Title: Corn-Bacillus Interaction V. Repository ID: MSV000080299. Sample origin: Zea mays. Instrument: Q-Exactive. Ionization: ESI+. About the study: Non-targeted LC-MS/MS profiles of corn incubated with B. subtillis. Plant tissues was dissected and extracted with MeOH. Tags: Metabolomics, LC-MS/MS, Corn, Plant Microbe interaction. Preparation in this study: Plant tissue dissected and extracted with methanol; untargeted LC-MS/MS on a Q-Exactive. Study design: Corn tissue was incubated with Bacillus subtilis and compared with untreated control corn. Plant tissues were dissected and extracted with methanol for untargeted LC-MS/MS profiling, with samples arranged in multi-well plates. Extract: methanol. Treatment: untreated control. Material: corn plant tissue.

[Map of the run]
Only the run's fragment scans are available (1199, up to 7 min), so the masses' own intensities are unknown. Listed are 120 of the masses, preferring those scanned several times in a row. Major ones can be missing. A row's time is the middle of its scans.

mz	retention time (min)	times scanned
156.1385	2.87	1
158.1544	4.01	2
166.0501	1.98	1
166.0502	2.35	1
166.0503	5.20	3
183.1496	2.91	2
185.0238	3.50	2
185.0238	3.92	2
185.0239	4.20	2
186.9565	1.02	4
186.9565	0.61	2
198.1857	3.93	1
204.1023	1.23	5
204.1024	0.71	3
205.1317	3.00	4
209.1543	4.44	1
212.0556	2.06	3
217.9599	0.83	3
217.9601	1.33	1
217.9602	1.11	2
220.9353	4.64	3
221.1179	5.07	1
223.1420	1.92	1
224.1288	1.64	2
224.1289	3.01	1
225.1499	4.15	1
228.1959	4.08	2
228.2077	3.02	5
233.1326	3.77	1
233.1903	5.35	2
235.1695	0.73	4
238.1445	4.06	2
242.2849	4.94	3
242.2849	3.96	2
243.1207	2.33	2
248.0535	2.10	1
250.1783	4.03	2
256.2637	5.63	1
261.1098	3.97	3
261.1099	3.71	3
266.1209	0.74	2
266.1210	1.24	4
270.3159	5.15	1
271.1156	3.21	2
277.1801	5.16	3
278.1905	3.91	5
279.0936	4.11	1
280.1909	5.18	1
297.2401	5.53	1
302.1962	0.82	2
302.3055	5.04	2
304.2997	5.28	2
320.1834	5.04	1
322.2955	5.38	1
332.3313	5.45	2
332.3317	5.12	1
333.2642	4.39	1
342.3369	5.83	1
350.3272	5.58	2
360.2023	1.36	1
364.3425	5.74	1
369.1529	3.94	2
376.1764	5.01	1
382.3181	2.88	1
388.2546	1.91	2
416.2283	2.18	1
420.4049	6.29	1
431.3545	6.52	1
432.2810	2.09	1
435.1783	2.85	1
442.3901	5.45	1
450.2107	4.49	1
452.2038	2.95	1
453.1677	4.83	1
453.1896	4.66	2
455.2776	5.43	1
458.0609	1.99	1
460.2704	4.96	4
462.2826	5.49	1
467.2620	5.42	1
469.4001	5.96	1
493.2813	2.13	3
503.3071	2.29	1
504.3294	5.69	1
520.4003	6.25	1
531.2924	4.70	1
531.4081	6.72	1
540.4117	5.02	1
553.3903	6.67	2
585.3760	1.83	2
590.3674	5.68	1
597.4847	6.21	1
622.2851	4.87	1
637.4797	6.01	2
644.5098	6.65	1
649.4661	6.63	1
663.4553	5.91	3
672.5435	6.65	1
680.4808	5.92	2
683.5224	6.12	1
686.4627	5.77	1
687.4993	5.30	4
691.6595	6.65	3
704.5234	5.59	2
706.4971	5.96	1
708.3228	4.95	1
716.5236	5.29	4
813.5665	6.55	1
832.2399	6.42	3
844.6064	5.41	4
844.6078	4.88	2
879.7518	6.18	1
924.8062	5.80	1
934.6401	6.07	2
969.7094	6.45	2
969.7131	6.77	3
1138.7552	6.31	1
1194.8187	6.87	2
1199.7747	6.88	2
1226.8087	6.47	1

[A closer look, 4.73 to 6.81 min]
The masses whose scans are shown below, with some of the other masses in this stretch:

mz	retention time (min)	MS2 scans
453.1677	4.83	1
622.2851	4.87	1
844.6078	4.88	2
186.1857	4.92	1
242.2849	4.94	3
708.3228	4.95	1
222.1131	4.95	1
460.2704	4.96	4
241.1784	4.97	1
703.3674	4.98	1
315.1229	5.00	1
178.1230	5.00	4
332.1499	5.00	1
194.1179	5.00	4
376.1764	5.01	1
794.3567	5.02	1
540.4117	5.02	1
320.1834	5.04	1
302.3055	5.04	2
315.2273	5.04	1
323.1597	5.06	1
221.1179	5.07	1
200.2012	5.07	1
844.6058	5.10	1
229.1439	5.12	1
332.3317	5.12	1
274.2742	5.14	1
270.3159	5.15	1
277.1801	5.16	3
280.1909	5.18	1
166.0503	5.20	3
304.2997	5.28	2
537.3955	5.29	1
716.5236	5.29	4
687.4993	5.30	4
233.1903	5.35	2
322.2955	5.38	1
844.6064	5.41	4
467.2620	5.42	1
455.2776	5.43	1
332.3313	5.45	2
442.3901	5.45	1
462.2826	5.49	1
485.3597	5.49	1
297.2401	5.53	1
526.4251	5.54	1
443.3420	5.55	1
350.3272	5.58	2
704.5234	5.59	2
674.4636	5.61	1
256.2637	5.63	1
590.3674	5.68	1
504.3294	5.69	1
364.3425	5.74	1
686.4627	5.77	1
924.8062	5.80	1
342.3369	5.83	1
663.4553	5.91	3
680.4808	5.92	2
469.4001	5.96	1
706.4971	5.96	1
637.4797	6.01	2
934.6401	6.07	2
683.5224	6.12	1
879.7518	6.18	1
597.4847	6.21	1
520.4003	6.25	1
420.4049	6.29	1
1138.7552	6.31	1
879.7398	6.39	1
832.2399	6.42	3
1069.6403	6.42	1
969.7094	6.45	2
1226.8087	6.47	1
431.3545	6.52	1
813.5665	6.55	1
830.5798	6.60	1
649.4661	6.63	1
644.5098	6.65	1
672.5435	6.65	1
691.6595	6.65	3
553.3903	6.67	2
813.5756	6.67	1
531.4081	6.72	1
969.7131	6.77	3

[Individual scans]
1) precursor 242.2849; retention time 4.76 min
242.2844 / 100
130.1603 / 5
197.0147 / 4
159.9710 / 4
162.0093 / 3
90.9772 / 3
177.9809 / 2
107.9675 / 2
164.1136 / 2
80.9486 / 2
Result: Ion formula probably C16H36N+. A better scan would help confirm this.

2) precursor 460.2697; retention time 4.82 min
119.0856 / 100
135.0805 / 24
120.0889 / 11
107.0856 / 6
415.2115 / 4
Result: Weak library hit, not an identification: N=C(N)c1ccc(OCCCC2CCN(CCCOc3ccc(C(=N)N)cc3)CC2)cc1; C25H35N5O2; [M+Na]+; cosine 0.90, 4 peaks. Formula: undetermined.

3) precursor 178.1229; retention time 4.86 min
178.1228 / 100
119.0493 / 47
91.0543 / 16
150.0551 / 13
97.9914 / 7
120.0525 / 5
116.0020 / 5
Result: Ion formula C11H16NO+; adduct and structure open. (p = 0.96).
Peak assignments:
- 178.1228 precursor
- 119.0493 C8H7O+ loss of C3H9N
- 91.0543 C7H7+ loss of C4H9NO

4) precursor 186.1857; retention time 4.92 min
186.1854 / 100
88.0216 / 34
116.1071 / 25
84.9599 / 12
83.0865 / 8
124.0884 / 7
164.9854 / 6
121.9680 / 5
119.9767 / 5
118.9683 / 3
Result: Ion C11H24NO+, likely [M+H]+ of C11H23NO; structure open.

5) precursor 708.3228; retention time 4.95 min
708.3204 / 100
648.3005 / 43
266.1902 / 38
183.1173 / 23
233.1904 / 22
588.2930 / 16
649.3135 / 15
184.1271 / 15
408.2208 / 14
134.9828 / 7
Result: Ion C39H44FN7O3P+; neutral C39H43FN7O3P, RDBE 22; structure open.

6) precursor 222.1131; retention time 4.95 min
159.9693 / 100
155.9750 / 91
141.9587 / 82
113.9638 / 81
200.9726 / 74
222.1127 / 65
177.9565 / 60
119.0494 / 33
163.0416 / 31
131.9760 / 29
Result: Ion formula probably C12H16NO3+. The call may need more than this one scan. Some main peaks are unassigned, so the spectrum may be mixed.

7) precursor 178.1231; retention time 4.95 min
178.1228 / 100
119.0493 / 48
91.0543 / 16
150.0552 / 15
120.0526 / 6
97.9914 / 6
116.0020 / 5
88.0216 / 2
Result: Ion formula C11H16NO+; adduct and structure open. (p = 0.96).
Peak assignments:
- 178.1228 precursor
- 119.0493 C8H7O+ loss of C3H9N
- 91.0543 C7H7+ loss of C4H9NO

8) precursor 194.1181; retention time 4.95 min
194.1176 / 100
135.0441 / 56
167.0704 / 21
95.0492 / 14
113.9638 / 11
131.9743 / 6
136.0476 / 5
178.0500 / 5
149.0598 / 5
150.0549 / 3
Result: Ion formula C11H16NO2+; adduct and structure open. (p = 0.92).
Peak assignments:
- 194.1176 precursor
- 150.0549 C8H8NO2+ loss of C3H8
- 149.0598 C9H9O2+ loss of C2H7N
- 135.0441 C8H7O2+ loss of C3H9N
- 95.0492 C6H7O+ loss of C5H9NO

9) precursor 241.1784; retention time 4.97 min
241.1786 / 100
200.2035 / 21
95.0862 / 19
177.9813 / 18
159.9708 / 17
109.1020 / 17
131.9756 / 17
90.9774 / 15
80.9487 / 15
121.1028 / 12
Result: Ion formula probably C12H26NaO3+. Another ion of the same compound would help confirm this.

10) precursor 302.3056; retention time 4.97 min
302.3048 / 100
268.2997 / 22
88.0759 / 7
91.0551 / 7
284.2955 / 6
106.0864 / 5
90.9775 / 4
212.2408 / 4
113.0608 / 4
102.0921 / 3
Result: Ion formula C18H40NO2+; adduct and structure open. A better scan would help confirm this.

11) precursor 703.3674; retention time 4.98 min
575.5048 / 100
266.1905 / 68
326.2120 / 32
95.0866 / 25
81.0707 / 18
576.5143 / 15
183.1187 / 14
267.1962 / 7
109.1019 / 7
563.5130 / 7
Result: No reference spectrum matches. Formula: undetermined.

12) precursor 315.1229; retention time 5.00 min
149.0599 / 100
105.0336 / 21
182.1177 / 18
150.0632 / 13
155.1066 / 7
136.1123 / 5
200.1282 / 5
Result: [M+H]+ of C18H18O5, probably Diethylene glycol dibenzoate, O=C(OCCOCCOC(=O)c1ccccc1)c1ccccc1. (p = 0.83).
Peak assignments:
- 149.0599 C9H9O2+
- 105.0336 C7H5O+ benzoyl
Possible structures for C18H18O5 [M+H]+ (probability):
- 83% Diethylene glycol dibenzoate, O=C(OCCOCCOC(=O)c1ccccc1)c1ccccc1
- 17% something else

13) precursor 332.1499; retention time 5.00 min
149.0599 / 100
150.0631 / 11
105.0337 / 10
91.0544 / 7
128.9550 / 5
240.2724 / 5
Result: Elutes with scan 12, and the two masses fit one molecule, C18H18O5, as [M+H]+ there and [M+NH4]+ here. Tentatively Diethylene glycol dibenzoate, O=C(OCCOCCOC(=O)c1ccccc1)c1ccccc1 or a related isomer (C18H18O5, [M+NH4]+). Another ion of the same compound would help confirm this. (p = 0.52).
Peak assignments:
- 149.0599 C9H9O2+
- 105.0337 C7H5O+
- 91.0544 C7H7+

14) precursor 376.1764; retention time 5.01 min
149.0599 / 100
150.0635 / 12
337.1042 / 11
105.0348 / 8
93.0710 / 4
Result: [M+NH4]+ of C20H22O6, probably Triethylene glycol dibenzoate, O=C(OCCOCCOCCOC(=O)c1ccccc1)c1ccccc1. (p = 0.89).
Peak assignments:
- 149.0599 C9H9O2+
Possible structures for C20H22O6 [M+NH4]+ (probability):
- 89% Triethylene glycol dibenzoate, O=C(OCCOCCOCCOC(=O)c1ccccc1)c1ccccc1
- 11% something else

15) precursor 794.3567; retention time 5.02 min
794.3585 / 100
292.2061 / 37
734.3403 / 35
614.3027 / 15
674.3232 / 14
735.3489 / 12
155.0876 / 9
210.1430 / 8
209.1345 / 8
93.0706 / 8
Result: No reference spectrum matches. Formula: undetermined.

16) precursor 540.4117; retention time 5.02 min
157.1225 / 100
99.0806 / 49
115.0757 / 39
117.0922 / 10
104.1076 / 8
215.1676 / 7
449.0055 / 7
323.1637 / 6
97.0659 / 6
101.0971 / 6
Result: Ion C27H58NO9+, likely [M+NH4]+ of C27H54O9; structure open. (p = 0.95). Class: Organooxygen compounds.
Peak assignments:
- 157.1225 C9H17O2+
- 115.0757 C6H11O2+
- 101.0971 C6H13O+
- 99.0806 C6H11O+
Possible structures for C27H54O9 [M+NH4]+ (probability):
- 20% C=CCOCC(C)OCC(C)OCC(C)OCC(C)OCC(C)OCC(C)OCC(C)OCC(C)O (in silico)
- 80% something else

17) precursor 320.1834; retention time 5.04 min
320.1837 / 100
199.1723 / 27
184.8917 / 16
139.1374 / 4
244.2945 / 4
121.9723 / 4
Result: Ion formula probably C16H27NNaO4+. A better scan would help confirm this.

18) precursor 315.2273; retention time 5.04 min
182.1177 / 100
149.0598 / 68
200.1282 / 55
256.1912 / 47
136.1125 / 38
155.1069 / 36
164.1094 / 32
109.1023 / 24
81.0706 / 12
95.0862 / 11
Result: Ion formula C16H31N2O4+; adduct and structure open. (p = 1.00).
Peak assignments:
- 256.1912 C14H26NO3+ loss of C2H5NO
- 200.1282 C10H18NO3+
- 182.1177 C10H16NO2+
- 155.1069 C9H15O2+
- 149.0598 C9H9O2+
- 136.1125 C9H14N+
- 95.0862 C7H11+
- 81.0706 C6H9+

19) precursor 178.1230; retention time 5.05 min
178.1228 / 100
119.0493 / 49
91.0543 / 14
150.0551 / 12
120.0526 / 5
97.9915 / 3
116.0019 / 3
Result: Ion formula C11H16NO+; adduct and structure open. (p = 0.96).
Peak assignments:
- 178.1228 precursor
- 119.0493 C8H7O+ loss of C3H9N
- 91.0543 C7H7+ loss of C4H9NO

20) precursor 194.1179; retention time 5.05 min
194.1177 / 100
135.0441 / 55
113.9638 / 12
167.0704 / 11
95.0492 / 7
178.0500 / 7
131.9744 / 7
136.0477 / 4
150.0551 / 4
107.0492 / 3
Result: Ion formula probably C11H16NO2+. (p = 0.79).
Peak assignments:
- 194.1177 precursor
- 150.0551 C8H8NO2+ loss of C3H8
- 135.0441 C8H7O2+ loss of C3H9N
- 107.0492 C7H7O+ loss of C4H9NO
- 95.0492 C6H7O+ loss of C5H9NO

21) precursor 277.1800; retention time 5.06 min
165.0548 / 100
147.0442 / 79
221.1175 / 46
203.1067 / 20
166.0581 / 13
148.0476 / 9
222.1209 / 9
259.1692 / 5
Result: Ion formula C17H25O3+; adduct and structure open. (p = 1.00).
Peak assignments:
- 259.1692 C17H23O2+ loss of H2O
- 221.1175 C13H17O3+ loss of C4H8
- 203.1067 C13H15O2+ loss of C4H10O
- 165.0548 C9H9O3+
- 147.0442 C9H7O2+

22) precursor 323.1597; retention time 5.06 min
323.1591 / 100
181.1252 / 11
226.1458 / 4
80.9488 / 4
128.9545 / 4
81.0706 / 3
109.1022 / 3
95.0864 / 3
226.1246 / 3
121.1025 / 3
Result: Ion formula probably C16H23N2O5+. The call may need more than this one scan.

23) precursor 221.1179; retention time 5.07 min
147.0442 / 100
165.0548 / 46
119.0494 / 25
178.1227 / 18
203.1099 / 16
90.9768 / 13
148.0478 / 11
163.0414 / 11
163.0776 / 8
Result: Ion C13H17O3+, likely [M+H]+ of C13H16O3; structure open. (p = 0.97).
Peak assignments:
- 165.0548 C9H9O3+ loss of C4H8
- 147.0442 C9H7O2+ loss of C4H10O
- 119.0494 C8H7O+
Possible structures for C13H16O3 [M+H]+ (probability):
- 12% butyl (E)-3-(4-hydroxyphenyl)prop-2-enoate, CCCCOC(=O)C=Cc1ccc(O)cc1
- 5% butan-2-yl (E)-3-(4-hydroxyphenyl)prop-2-enoate, CCC(C)OC(=O)C=Cc1ccc(O)cc1
- 4% 3-(4-butoxyphenyl)prop-2-enoic acid, CCCCOc1ccc(C=CC(=O)O)cc1
- 79% something else

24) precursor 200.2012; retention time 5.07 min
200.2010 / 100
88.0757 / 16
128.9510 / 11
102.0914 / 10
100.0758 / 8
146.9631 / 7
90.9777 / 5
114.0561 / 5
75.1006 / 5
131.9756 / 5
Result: Ion C12H26NO+, likely [M+H]+ of C12H25NO; structure open.

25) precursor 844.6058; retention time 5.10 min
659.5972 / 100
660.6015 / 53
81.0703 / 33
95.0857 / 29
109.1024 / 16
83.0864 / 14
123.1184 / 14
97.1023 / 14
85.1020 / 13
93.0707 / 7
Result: Fragments are those of a phosphatidylserine. Mass fits PS 40:2, C46H86NO10P, as [M+H]+.
Peak assignments:
- 659.5972 C43H79O4+
- 95.0857 C7H11+
- 93.0707 C7H9+
- 85.1020 C6H13+
- 83.0864 C6H11+
- 81.0703 C6H9+

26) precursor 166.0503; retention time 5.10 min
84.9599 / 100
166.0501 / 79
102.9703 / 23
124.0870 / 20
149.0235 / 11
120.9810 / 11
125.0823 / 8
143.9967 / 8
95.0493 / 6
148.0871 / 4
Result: Ion formula C8H8NO3+; adduct and structure open. A better scan would help confirm this. Some main peaks are unassigned, so the spectrum may be mixed.

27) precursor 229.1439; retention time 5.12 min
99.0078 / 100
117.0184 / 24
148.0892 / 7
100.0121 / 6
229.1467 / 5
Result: Ion C12H21O4+, likely [M+H]+ of C12H20O4; structure open. (p = 0.97).
Peak assignments:
- 117.0184 C4H5O4+
- 99.0078 C4H3O3+

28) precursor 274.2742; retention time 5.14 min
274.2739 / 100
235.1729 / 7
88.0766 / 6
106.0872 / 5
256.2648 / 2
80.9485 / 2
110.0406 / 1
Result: Ion formula C16H36NO2+; adduct and structure open. A better scan would help confirm this. (p = 0.97).
Peak assignments:
- 274.2739 precursor
- 256.2648 C16H34NO+ loss of H2O
- 106.0872 C4H12NO2+
- 88.0766 C4H10NO+

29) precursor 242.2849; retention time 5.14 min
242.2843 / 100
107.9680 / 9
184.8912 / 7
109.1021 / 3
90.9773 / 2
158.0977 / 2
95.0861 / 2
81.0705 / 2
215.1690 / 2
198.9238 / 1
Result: Ion formula probably C16H36N+. A better scan would help confirm this.

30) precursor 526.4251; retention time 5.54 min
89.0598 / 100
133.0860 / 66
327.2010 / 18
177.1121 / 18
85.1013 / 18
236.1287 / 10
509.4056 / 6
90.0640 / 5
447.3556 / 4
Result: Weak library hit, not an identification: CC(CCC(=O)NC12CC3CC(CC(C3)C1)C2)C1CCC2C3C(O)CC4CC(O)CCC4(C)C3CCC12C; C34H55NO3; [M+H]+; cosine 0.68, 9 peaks. Formula: undetermined.

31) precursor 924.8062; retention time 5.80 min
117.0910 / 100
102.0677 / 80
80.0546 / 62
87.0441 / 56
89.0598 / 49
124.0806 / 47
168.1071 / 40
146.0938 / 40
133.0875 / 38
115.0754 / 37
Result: Ion formula probably C59H106NO6+. (p = 0.56).
Peak assignments:
- 117.0910 C6H13O2+
- 115.0754 C6H11O2+
- 87.0441 C4H7O2+

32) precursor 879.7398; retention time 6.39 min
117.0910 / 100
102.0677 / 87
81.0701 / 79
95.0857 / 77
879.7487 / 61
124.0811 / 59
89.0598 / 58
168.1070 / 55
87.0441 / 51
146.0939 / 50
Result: Ion formula probably C57H99O6+.
Peak assignments:
- 879.7487 precursor
- 117.0910 C6H13O2+
- 95.0857 C7H11+
- 87.0441 C4H7O2+
- 81.0701 C6H9+

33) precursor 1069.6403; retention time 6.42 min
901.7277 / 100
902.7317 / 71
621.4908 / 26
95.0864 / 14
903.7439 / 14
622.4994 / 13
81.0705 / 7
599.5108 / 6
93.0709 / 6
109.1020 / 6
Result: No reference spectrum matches. Formula: undetermined.

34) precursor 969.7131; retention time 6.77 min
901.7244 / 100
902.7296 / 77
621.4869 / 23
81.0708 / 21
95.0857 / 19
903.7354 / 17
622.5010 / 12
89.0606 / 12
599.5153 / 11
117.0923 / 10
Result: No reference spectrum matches. Formula: undetermined.

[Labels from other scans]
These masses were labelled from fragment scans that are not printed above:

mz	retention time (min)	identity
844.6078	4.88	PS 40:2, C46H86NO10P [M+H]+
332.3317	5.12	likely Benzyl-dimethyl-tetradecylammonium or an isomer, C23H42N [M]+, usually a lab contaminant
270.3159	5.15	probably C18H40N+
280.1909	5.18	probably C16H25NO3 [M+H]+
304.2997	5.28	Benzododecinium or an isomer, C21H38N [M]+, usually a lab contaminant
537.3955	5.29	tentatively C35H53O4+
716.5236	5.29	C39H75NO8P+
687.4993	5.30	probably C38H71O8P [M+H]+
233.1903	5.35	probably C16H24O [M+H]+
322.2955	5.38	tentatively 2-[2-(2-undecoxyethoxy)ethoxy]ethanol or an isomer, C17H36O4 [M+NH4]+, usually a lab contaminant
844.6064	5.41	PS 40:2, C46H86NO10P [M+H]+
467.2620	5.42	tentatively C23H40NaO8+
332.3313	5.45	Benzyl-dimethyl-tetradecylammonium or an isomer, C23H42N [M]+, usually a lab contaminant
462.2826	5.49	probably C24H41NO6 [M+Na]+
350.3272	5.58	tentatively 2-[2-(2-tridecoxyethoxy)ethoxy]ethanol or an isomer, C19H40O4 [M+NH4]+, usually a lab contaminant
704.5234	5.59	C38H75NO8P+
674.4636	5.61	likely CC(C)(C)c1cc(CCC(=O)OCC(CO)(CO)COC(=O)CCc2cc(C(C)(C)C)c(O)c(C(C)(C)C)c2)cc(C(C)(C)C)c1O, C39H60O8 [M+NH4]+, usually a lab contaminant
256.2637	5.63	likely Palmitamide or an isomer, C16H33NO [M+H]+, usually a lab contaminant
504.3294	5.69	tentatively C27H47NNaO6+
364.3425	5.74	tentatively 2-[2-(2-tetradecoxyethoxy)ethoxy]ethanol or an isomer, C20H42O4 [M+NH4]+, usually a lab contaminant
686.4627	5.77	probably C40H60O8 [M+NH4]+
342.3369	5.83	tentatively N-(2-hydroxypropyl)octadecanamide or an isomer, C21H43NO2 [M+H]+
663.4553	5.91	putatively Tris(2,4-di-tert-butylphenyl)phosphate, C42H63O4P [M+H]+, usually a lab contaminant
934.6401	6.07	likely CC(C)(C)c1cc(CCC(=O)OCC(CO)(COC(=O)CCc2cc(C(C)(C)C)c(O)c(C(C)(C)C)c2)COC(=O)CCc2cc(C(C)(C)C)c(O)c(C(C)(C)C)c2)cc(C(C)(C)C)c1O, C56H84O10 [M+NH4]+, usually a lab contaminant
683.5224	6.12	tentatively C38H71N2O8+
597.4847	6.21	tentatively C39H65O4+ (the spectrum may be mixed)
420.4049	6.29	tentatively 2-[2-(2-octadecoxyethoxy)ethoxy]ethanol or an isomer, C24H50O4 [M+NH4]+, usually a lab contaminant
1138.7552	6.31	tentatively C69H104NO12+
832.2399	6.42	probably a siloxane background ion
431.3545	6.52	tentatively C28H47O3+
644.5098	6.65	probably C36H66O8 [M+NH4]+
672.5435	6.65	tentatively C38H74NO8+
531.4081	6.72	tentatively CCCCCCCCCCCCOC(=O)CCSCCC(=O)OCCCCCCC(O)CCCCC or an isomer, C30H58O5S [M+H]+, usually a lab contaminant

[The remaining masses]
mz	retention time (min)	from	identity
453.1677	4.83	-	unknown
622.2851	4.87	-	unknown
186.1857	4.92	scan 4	probably C11H23NO [M+H]+
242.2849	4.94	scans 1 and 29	tentatively C16H36N+
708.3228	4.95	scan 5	C39H44FN7O3P+
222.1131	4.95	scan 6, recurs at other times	tentatively C12H16NO3+ (the spectrum may be mixed) (perhaps background, or a peak's tail)
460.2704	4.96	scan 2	unknown
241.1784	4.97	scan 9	tentatively C12H26NaO3+
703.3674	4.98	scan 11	unknown
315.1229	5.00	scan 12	likely Diethylene glycol dibenzoate, C18H18O5 [M+H]+, usually a lab contaminant
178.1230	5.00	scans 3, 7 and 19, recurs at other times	C11H16NO+ (perhaps background, or a peak's tail)
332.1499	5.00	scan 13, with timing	probably [M+NH4]+ of the molecule that gives 315.1229 (likely Diethylene glycol dibenzoate), usually a lab contaminant
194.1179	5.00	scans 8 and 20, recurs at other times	C11H16NO2+ (perhaps background, or a peak's tail)
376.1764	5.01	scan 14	likely Triethylene glycol dibenzoate, C20H22O6 [M+NH4]+, usually a lab contaminant
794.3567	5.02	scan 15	unknown
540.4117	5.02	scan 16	probably C27H54O9 [M+NH4]+
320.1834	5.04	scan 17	tentatively C16H27NNaO4+
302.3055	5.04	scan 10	probably C18H40NO2+
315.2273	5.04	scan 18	C16H31N2O4+
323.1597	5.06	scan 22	tentatively C16H23N2O5+
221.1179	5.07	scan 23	probably C13H16O3 [M+H]+
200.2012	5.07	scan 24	probably C12H25NO [M+H]+
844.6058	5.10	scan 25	PS 40:2, C46H86NO10P [M+H]+
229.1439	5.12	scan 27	probably C12H20O4 [M+H]+
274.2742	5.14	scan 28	probably C16H36NO2+
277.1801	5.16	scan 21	C17H25O3+
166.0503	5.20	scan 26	probably C8H8NO3+ (the spectrum may be mixed)
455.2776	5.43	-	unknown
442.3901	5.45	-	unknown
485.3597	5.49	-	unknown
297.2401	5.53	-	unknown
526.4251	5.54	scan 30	unknown
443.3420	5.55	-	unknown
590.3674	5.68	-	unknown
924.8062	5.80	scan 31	tentatively C59H106NO6+
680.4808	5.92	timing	probably [M+NH4]+ of the molecule that gives 663.4553 (putatively Tris(2,4-di-tert-butylphenyl)phosphate), usually a lab contaminant
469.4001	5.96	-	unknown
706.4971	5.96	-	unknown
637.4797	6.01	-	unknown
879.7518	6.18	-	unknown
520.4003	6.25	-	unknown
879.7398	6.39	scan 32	tentatively C57H99O6+
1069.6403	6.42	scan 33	unknown
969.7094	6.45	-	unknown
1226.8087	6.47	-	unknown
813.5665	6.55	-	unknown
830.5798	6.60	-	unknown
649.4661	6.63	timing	probably [M+Na]+ of the molecule that gives 644.5098 (C36H66O8)
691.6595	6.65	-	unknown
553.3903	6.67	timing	probably [M+Na]+ of the molecule that gives 531.4081 (tentatively CCCCCCCCCCCCOC(=O)CCSCCC(=O)OCCCCCCC(O)CCCCC or an isomer), usually a lab contaminant
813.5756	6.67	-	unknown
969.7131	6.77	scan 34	unknown

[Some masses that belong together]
- At 5.00 min, 2 masses probably come from one molecule, likely Diethylene glycol dibenzoate (C18H18O5), usually a lab contaminant: 315.1229 [M+H]+ and 332.1499 [M+NH4]+.
- At 5.91 min, 2 masses probably come from one molecule, putatively Tris(2,4-di-tert-butylphenyl)phosphate (C42H63O4P), usually a lab contaminant: 663.4553 [M+H]+ and 680.4808 [M+NH4]+.
- At 6.65 min, 2 masses probably come from one molecule, C36H66O8: 644.5098 [M+NH4]+ and 649.4661 [M+Na]+.
- At 6.72 min, 2 masses probably come from one molecule, tentatively CCCCCCCCCCCCOC(=O)CCSCCC(=O)OCCCCCCC(O)CCCCC or an isomer (C30H58O5S), usually a lab contaminant: 531.4081 [M+H]+ and 553.3903 [M+Na]+.